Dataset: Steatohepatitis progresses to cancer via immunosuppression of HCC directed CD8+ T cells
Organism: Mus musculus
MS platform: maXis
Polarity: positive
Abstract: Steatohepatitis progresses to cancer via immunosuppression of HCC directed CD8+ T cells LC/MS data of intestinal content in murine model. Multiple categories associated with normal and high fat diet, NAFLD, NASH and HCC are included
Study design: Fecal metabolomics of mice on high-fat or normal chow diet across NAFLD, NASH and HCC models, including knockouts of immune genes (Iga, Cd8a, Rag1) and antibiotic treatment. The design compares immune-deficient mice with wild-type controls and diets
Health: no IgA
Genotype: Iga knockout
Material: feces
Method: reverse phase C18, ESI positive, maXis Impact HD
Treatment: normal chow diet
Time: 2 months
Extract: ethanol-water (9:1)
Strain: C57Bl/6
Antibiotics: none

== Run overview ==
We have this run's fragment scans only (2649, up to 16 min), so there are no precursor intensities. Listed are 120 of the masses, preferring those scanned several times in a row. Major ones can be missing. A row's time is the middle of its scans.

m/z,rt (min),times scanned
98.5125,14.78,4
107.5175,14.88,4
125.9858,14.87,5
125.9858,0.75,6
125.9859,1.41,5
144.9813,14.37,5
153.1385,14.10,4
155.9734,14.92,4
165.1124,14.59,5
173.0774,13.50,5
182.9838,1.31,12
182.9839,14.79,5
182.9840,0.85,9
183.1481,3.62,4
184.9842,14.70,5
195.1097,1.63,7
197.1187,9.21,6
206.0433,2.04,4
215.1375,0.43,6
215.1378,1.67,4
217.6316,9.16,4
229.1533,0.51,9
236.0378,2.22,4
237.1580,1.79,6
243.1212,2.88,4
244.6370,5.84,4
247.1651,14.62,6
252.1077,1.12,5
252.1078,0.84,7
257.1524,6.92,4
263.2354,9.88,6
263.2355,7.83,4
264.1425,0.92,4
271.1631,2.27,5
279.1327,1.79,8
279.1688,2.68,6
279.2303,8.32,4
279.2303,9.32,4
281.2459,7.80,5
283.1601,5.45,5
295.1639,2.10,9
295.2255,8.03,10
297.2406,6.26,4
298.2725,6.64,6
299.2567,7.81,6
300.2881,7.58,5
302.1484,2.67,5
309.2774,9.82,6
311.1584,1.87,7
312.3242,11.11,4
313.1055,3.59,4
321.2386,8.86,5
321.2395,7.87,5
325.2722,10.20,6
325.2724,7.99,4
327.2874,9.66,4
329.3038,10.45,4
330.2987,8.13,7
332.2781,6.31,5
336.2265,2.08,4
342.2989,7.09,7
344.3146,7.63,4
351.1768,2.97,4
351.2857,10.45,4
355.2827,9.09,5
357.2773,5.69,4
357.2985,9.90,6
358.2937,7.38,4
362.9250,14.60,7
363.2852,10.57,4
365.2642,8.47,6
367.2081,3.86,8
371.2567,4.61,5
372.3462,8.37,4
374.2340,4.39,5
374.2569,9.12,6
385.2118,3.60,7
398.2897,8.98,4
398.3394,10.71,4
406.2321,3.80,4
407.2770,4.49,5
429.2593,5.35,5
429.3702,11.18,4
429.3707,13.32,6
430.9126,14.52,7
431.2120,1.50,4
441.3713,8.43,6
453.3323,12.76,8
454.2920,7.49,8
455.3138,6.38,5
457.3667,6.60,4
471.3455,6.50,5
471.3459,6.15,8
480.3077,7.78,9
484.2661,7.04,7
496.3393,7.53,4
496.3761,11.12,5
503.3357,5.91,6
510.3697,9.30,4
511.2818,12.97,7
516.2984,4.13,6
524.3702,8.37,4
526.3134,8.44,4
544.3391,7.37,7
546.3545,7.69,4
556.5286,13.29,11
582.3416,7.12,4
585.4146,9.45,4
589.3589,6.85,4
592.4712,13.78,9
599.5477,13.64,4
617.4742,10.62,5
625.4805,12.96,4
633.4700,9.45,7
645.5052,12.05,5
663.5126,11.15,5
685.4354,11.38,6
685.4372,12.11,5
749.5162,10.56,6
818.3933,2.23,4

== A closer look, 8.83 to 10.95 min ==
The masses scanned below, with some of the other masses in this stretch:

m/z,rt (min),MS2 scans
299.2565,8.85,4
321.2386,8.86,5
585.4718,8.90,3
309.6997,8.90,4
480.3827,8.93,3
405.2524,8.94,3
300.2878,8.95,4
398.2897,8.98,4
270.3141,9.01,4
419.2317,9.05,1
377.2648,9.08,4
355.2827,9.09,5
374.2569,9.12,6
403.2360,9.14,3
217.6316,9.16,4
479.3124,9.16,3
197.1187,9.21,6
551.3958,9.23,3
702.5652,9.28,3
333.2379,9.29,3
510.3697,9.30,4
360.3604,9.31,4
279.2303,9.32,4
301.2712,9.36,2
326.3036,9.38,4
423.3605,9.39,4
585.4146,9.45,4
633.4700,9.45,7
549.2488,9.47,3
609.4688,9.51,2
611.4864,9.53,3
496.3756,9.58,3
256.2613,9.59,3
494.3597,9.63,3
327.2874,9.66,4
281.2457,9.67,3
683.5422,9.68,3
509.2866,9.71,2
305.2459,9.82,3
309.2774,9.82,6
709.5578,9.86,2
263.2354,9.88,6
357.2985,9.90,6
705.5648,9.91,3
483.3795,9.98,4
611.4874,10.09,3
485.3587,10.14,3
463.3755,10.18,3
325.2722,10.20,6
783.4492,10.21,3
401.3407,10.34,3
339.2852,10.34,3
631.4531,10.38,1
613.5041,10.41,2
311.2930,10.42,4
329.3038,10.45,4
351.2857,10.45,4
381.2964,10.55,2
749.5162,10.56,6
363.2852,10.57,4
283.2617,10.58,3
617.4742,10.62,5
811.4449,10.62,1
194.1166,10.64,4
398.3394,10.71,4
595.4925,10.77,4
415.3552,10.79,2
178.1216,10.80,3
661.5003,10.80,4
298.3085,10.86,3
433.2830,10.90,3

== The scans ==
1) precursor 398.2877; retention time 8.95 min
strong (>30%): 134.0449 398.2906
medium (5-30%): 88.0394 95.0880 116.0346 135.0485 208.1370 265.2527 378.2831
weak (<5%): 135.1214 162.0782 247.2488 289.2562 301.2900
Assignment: Likely formula C22H39NO5 ([M+H]+, ion C22H40NO5+). This scan alone may not settle the call.
Peak assignments:
  88.0394 C3H6NO2+
  116.0346 C4H6NO3+
  134.0449 C4H8NO4+
  265.2527 C18H33O+
  398.2906 C22H40NO5+ precursor

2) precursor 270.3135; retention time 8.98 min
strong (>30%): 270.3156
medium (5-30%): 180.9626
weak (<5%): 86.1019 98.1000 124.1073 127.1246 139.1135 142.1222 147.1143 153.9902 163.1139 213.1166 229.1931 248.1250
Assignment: Tentative composition C18H40N+. This scan alone may not settle the call.

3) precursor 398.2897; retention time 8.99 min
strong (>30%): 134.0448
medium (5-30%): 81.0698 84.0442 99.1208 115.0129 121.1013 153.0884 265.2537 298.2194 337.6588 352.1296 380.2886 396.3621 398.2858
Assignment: Likely formula C22H39NO5 ([M+H]+, ion C22H40NO5+).
Peak assignments:
  81.0698 C6H9+
  84.0442 C4H6NO+
  121.1013 C9H13+
  134.0448 C4H8NO4+
  265.2537 C18H33O+
  398.2858 C22H40NO5+ precursor

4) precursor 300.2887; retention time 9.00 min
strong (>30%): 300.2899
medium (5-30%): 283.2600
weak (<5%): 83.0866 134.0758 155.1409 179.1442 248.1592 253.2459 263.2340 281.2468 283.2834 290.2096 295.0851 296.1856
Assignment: Tentative composition C18H38NO2+.

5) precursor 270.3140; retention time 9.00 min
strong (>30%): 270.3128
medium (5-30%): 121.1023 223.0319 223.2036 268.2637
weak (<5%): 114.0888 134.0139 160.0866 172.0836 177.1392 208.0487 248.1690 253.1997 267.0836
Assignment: Tentative composition C18H40N+. This scan alone may not settle the call.

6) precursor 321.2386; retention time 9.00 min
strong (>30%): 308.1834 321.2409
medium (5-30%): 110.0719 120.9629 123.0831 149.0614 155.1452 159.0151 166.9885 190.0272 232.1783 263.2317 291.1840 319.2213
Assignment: Tentative composition C20H33O3+. This scan alone may not settle the call. Some main peaks are unassigned, so the spectrum may be mixed.

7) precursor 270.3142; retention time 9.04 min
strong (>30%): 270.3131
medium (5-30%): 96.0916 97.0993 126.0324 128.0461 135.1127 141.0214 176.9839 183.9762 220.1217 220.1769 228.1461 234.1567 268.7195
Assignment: Tentative composition C18H40N+. This scan alone may not settle the call.

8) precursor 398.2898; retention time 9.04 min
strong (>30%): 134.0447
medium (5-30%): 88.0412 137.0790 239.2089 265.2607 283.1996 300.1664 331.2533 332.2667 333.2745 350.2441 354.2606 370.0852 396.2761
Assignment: Tentative composition C22H40NO5+.
Peak assignments:
  134.0447 C4H8NO4+
  137.0790 C5H13O4+
  354.2606 C20H36NO4+

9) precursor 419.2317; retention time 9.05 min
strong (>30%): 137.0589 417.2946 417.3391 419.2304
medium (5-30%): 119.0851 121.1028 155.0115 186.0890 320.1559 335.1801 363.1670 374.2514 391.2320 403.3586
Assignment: Mass differences fit C4H8 to 363.1670. Low-mass fragments fit 119.0851 C9H11+.

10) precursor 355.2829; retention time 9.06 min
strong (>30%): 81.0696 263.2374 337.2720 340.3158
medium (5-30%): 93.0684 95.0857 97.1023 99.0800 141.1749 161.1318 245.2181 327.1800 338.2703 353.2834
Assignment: Likely the lipid MG 18:2 (C21H38O4, [M+H]+).
Peak assignments:
  81.0696 C6H9+
  93.0684 C7H9+
  95.0857 C7H11+
  99.0800 C6H11O+
  161.1318 C12H17+
  263.2374 C18H31O+
  337.2720 C21H37O3+

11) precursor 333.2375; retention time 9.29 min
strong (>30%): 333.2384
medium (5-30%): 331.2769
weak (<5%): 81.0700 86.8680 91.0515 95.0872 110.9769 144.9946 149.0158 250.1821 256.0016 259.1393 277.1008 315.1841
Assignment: Low-mass fragments fit 81.0700 C6H9+.

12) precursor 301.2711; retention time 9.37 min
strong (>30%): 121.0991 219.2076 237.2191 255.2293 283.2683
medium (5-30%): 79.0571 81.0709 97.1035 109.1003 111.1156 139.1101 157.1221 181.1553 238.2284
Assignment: Likely formula C18H36O3 ([M+H]+, ion C18H37O3+).
Possible structures for C18H36O3 [M+H]+ (probability):
  ethyl 10-hydroxyhexadecanoate, CCCCCCC(O)CCCCCCCCC(=O)OCC 0.06
  ethyl 11-hydroxyhexadecanoate, CCCCCC(O)CCCCCCCCCC(=O)OCC 0.05
  ethyl 16-hydroxyhexadecanoate, CCOC(=O)CCCCCCCCCCCCCCCO 0.04
  other 0.85
Peak assignments:
  81.0709 C6H9+
  109.1003 C8H13+
  111.1156 C8H15+
  121.0991 C9H13+
  139.1101 C9H15O+
  157.1221 C9H17O2+
  219.2076 C16H27+
  237.2191 C16H29O+
  255.2293 C16H31O2+

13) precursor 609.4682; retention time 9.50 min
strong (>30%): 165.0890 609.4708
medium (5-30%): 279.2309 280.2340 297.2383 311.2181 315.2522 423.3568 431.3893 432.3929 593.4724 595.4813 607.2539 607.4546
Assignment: Unassigned.

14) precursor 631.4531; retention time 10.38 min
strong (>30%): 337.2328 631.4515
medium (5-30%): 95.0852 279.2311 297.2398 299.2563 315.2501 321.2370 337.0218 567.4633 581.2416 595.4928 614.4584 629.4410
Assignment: Tentative composition C38H63O7+. This scan alone may not settle the call.

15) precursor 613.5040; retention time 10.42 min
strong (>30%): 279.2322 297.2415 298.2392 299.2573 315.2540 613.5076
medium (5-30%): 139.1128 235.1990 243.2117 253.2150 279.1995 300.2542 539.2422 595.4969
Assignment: Tentative composition C36H69O7+.
Peak assignments:
  243.2117 C18H27+
  253.2150 C16H29O2+
  279.2322 C18H31O2+
  297.2415 C18H33O3+
  299.2573 C18H35O3+
  315.2540 C18H35O4+
  613.5076 C36H69O7+ precursor

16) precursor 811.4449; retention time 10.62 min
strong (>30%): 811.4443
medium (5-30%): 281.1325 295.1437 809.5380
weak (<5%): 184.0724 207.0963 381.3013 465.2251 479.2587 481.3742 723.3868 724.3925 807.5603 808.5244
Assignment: No confident match or formula.

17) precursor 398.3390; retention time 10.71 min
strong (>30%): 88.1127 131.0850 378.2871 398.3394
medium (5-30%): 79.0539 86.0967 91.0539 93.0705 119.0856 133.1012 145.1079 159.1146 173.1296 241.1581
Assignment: Tentative composition C27H44NO+.
Peak assignments:
  79.0539 C6H7+
  86.0967 C5H12N+
  88.1127 C5H14N+
  91.0539 C7H7+
  93.0705 C7H9+
  119.0856 C9H11+
  131.0850 C10H11+
  133.1012 C10H13+
  159.1146 C12H15+
  241.1581 C17H21O+
  398.3394 C27H44NO+ precursor

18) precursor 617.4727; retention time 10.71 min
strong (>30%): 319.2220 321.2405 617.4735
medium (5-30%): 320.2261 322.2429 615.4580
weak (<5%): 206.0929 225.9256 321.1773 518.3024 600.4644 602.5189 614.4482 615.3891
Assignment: Likely formula C36H66O6 ([M+Na]+, ion C36H66NaO6+).

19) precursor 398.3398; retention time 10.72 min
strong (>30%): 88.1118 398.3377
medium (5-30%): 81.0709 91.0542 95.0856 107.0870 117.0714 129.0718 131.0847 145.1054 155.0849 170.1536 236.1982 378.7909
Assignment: [M+H]+ of C27H43NO; a weak lead is amylamine-C22:6, CCC=CCC=CCC=CCC=CCC=CCC=CCCC(=O)NCCCCC or something close to it.
Possible structures for C27H43NO [M+H]+ (probability):
  amylamine-C22:6, CCC=CCC=CCC=CCC=CCC=CCC=CCCC(=O)NCCCCC 0.14
  other 0.86
Peak assignments:
  81.0709 C6H9+
  88.1118 C5H14N+
  91.0542 C7H7+
  95.0856 C7H11+
  131.0847 C10H11+
  155.0849 C12H11+
  170.1536 C10H20NO+
  236.1982 C15H26NO+
  398.3377 C27H44NO+ precursor

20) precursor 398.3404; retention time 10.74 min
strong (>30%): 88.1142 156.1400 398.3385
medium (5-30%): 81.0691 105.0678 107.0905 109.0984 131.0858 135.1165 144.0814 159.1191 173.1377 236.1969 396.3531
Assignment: Tentative composition C27H44NO+. This scan alone may not settle the call. Some main peaks are unassigned, so the spectrum may be mixed.

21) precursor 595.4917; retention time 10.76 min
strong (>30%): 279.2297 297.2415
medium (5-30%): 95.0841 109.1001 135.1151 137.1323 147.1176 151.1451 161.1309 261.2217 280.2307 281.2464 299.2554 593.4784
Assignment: Likely formula C36H66O6 ([M+H]+, ion C36H67O6+).
Possible structures for C36H66O6 [M+H]+ (probability):
  CCCCCCC(O)CC1OC1CCCCCCCC(=O)OC(CC=CCCCCCCCC(=O)O)CCCCCC 0.07
  other 0.93
Peak assignments:
  95.0841 C7H11+
  109.1001 C8H13+
  135.1151 C10H15+
  137.1323 C10H17+
  147.1176 C11H15+
  161.1309 C12H17+
  261.2217 C18H29O+
  279.2297 C18H31O2+
  281.2464 C18H33O2+
  297.2415 C18H33O3+
  299.2554 C18H35O3+

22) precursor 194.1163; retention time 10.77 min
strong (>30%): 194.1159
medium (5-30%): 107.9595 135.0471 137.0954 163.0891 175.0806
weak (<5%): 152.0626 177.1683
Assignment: Tentative composition C11H16NO2+.

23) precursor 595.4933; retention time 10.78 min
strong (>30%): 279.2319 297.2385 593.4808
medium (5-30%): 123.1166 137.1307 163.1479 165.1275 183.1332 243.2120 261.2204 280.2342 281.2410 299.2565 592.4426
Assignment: Likely formula C36H66O6 ([M+H]+, ion C36H67O6+).
Possible structures for C36H66O6 [M+H]+ (probability):
  CCCCCCC(O)CC1OC1CCCCCCCC(=O)OC(CC=CCCCCCCCC(=O)O)CCCCCC 0.07
  other 0.93
Peak assignments:
  123.1166 C9H15+
  137.1307 C10H17+
  163.1479 C12H19+
  165.1275 C11H17O+
  261.2204 C18H29O+
  279.2319 C18H31O2+
  297.2385 C18H33O3+
  299.2565 C18H35O3+

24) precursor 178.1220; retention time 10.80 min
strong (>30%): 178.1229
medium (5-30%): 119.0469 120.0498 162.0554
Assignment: Tentative composition C11H16NO+.
Peak assignments:
  119.0469 C8H7O+
  178.1229 C11H16NO+ precursor

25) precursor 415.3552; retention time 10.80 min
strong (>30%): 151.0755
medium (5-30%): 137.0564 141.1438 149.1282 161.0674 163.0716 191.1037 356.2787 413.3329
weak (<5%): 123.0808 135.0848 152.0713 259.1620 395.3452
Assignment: Tentative composition C28H47O2+.
Possible structures for C28H46O2 [M+H]+ (probability):
  CC(C)=CCCC(C)CCCC(C)CCCC1(C)CCc2cc(O)c(C)c(C)c2O1 0.14
  CC(=CCCC1(C)CCc2cc(O)c(C)c(C)c2O1)CCCC(C)CCCC(C)C 0.10
  CC(=CCCC(C)CCCC1(C)CCc2cc(O)c(C)c(C)c2O1)CCCC(C)C 0.09
  CC(=CCCC(C)CCCC1(C)CCc2c(C)c(O)cc(C)c2O1)CCCC(C)C 0.05
  CC(C)=CCCC(C)CCCC(C)CCCC1(C)CCc2c(C)c(O)cc(C)c2O1 0.04
  other 0.58
Peak assignments:
  123.0808 C8H11O+
  151.0755 C9H11O2+
  191.1037 C12H15O2+

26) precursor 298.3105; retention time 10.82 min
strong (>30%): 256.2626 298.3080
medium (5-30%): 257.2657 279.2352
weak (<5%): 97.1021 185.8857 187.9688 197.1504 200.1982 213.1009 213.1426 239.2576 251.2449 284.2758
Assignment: Likely formula C19H39NO ([M+H]+, ion C19H40NO+). Likely class: Fatty Acyls. This scan alone may not settle the call.
Peak assignments:
  97.1021 C7H13+
  256.2626 C16H34NO+
  298.3080 C19H40NO+ precursor

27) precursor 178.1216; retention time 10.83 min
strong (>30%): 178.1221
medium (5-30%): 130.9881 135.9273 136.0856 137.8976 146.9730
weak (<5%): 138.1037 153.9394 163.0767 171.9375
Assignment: Tentative composition C11H16NO+.

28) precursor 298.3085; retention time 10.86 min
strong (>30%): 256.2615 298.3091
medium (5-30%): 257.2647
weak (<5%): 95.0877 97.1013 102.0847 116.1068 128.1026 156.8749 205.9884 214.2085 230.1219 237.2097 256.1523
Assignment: Likely formula C19H39NO ([M+H]+, ion C19H40NO+). This scan alone may not settle the call.
Peak assignments:
  256.2615 C16H34NO+
  298.3091 C19H40NO+ precursor

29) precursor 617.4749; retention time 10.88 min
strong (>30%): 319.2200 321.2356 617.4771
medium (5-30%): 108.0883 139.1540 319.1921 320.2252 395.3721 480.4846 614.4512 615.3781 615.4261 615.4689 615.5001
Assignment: Tentative composition C36H66NaO6+. This scan alone may not settle the call.

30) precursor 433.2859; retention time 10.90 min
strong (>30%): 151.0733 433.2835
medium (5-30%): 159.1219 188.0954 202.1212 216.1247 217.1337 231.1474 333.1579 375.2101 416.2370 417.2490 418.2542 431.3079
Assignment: Tentative composition C28H37N2O2+. This scan alone may not settle the call.

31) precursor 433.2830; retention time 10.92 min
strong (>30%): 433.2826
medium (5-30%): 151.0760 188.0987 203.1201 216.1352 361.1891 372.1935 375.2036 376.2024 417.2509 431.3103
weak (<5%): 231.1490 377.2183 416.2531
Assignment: Tentative composition C28H37N2O2+. This scan alone may not settle the call.
Possible structures for C28H36N2O2 [M+H]+ (probability):
  CCOc1ccc2c(c1)C(C)=CC(C)(C)N2c1cc(OCC)cc2c1NC(C)(C)C=C2C 0.31
  other 0.69
Peak assignments:
  151.0760 C9H11O2+
  216.1352 C14H18NO+
  231.1490 C14H19N2O+
  361.1891 C23H25N2O2+
  375.2036 C24H27N2O2+
  377.2183 C24H29N2O2+
  416.2531 C28H34NO2+
  417.2509 C27H33N2O2+
  433.2826 C28H37N2O2+ precursor

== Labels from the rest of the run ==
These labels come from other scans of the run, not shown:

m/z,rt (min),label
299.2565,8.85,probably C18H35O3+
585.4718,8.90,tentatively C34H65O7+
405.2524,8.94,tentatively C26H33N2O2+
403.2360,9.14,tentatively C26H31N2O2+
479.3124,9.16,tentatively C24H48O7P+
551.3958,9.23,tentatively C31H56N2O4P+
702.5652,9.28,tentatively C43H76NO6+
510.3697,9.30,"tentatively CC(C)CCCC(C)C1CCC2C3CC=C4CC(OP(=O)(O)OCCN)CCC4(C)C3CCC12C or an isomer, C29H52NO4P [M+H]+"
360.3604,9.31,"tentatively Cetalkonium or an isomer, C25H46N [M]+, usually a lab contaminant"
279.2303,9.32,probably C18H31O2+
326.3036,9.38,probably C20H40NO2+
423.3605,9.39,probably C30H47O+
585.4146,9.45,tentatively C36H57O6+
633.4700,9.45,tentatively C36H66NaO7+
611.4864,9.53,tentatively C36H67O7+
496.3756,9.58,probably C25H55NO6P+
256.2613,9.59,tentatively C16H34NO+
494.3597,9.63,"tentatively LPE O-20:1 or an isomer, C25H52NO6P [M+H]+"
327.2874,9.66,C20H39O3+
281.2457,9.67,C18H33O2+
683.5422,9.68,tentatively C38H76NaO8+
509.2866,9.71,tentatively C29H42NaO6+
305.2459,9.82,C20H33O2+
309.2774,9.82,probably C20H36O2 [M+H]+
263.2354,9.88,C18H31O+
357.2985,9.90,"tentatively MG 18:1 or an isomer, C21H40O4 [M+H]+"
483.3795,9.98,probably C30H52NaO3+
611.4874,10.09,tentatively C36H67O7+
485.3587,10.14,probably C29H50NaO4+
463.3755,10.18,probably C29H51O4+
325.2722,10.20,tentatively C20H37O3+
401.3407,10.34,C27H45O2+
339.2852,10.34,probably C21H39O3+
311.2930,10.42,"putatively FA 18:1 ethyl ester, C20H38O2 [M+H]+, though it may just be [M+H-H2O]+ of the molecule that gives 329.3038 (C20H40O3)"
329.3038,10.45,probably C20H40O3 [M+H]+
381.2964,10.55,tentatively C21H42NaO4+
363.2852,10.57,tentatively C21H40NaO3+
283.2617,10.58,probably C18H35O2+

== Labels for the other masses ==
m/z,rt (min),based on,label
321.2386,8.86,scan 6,tentatively C20H33O3+ (the spectrum may be mixed)
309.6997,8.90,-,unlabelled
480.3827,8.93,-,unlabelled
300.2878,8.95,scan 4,tentatively C18H38NO2+
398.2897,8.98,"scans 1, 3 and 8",probably C22H39NO5 [M+H]+
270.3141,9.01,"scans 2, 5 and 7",tentatively C18H40N+
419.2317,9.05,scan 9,unlabelled
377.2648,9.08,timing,probably [M+Na]+ of the molecule that gives 355.2827 (likely MG 18:2)
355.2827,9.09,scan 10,"likely MG 18:2, C21H38O4 [M+H]+"
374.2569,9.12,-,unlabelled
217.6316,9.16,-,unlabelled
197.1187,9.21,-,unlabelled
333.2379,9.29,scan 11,unlabelled
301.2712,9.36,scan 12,probably C18H36O3 [M+H]+
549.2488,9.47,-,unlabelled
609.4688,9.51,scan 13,unlabelled
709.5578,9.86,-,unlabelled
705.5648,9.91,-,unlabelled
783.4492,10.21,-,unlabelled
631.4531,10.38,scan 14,tentatively C38H63O7+
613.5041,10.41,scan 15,tentatively C36H69O7+
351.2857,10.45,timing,probably [M+Na]+ of the molecule that gives 329.3038 (C20H40O3)
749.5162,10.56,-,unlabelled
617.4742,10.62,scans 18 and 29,probably C36H66O6 [M+Na]+
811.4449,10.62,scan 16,unlabelled
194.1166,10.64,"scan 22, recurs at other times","tentatively C11H16NO2+ (perhaps background, or a peak's tail)"
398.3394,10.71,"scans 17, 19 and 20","tentatively amylamine-C22:6 or an isomer, C27H43NO [M+H]+"
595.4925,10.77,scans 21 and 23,probably C36H66O6 [M+H]+
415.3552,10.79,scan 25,tentatively C28H47O2+
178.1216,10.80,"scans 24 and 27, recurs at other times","tentatively C11H16NO+ (perhaps background, or a peak's tail)"
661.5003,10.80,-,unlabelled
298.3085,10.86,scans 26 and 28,probably C19H39NO [M+H]+
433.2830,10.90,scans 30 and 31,tentatively C28H37N2O2+

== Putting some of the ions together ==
- At 9.09 min, 2 masses probably come from one molecule, likely MG 18:2 (C21H38O4): 355.2827 [M+H]+ and 377.2648 [M+Na]+.
- At 10.45 min, 2 masses probably come from one molecule, C20H40O3: 329.3038 [M+H]+ and 351.2857 [M+Na]+.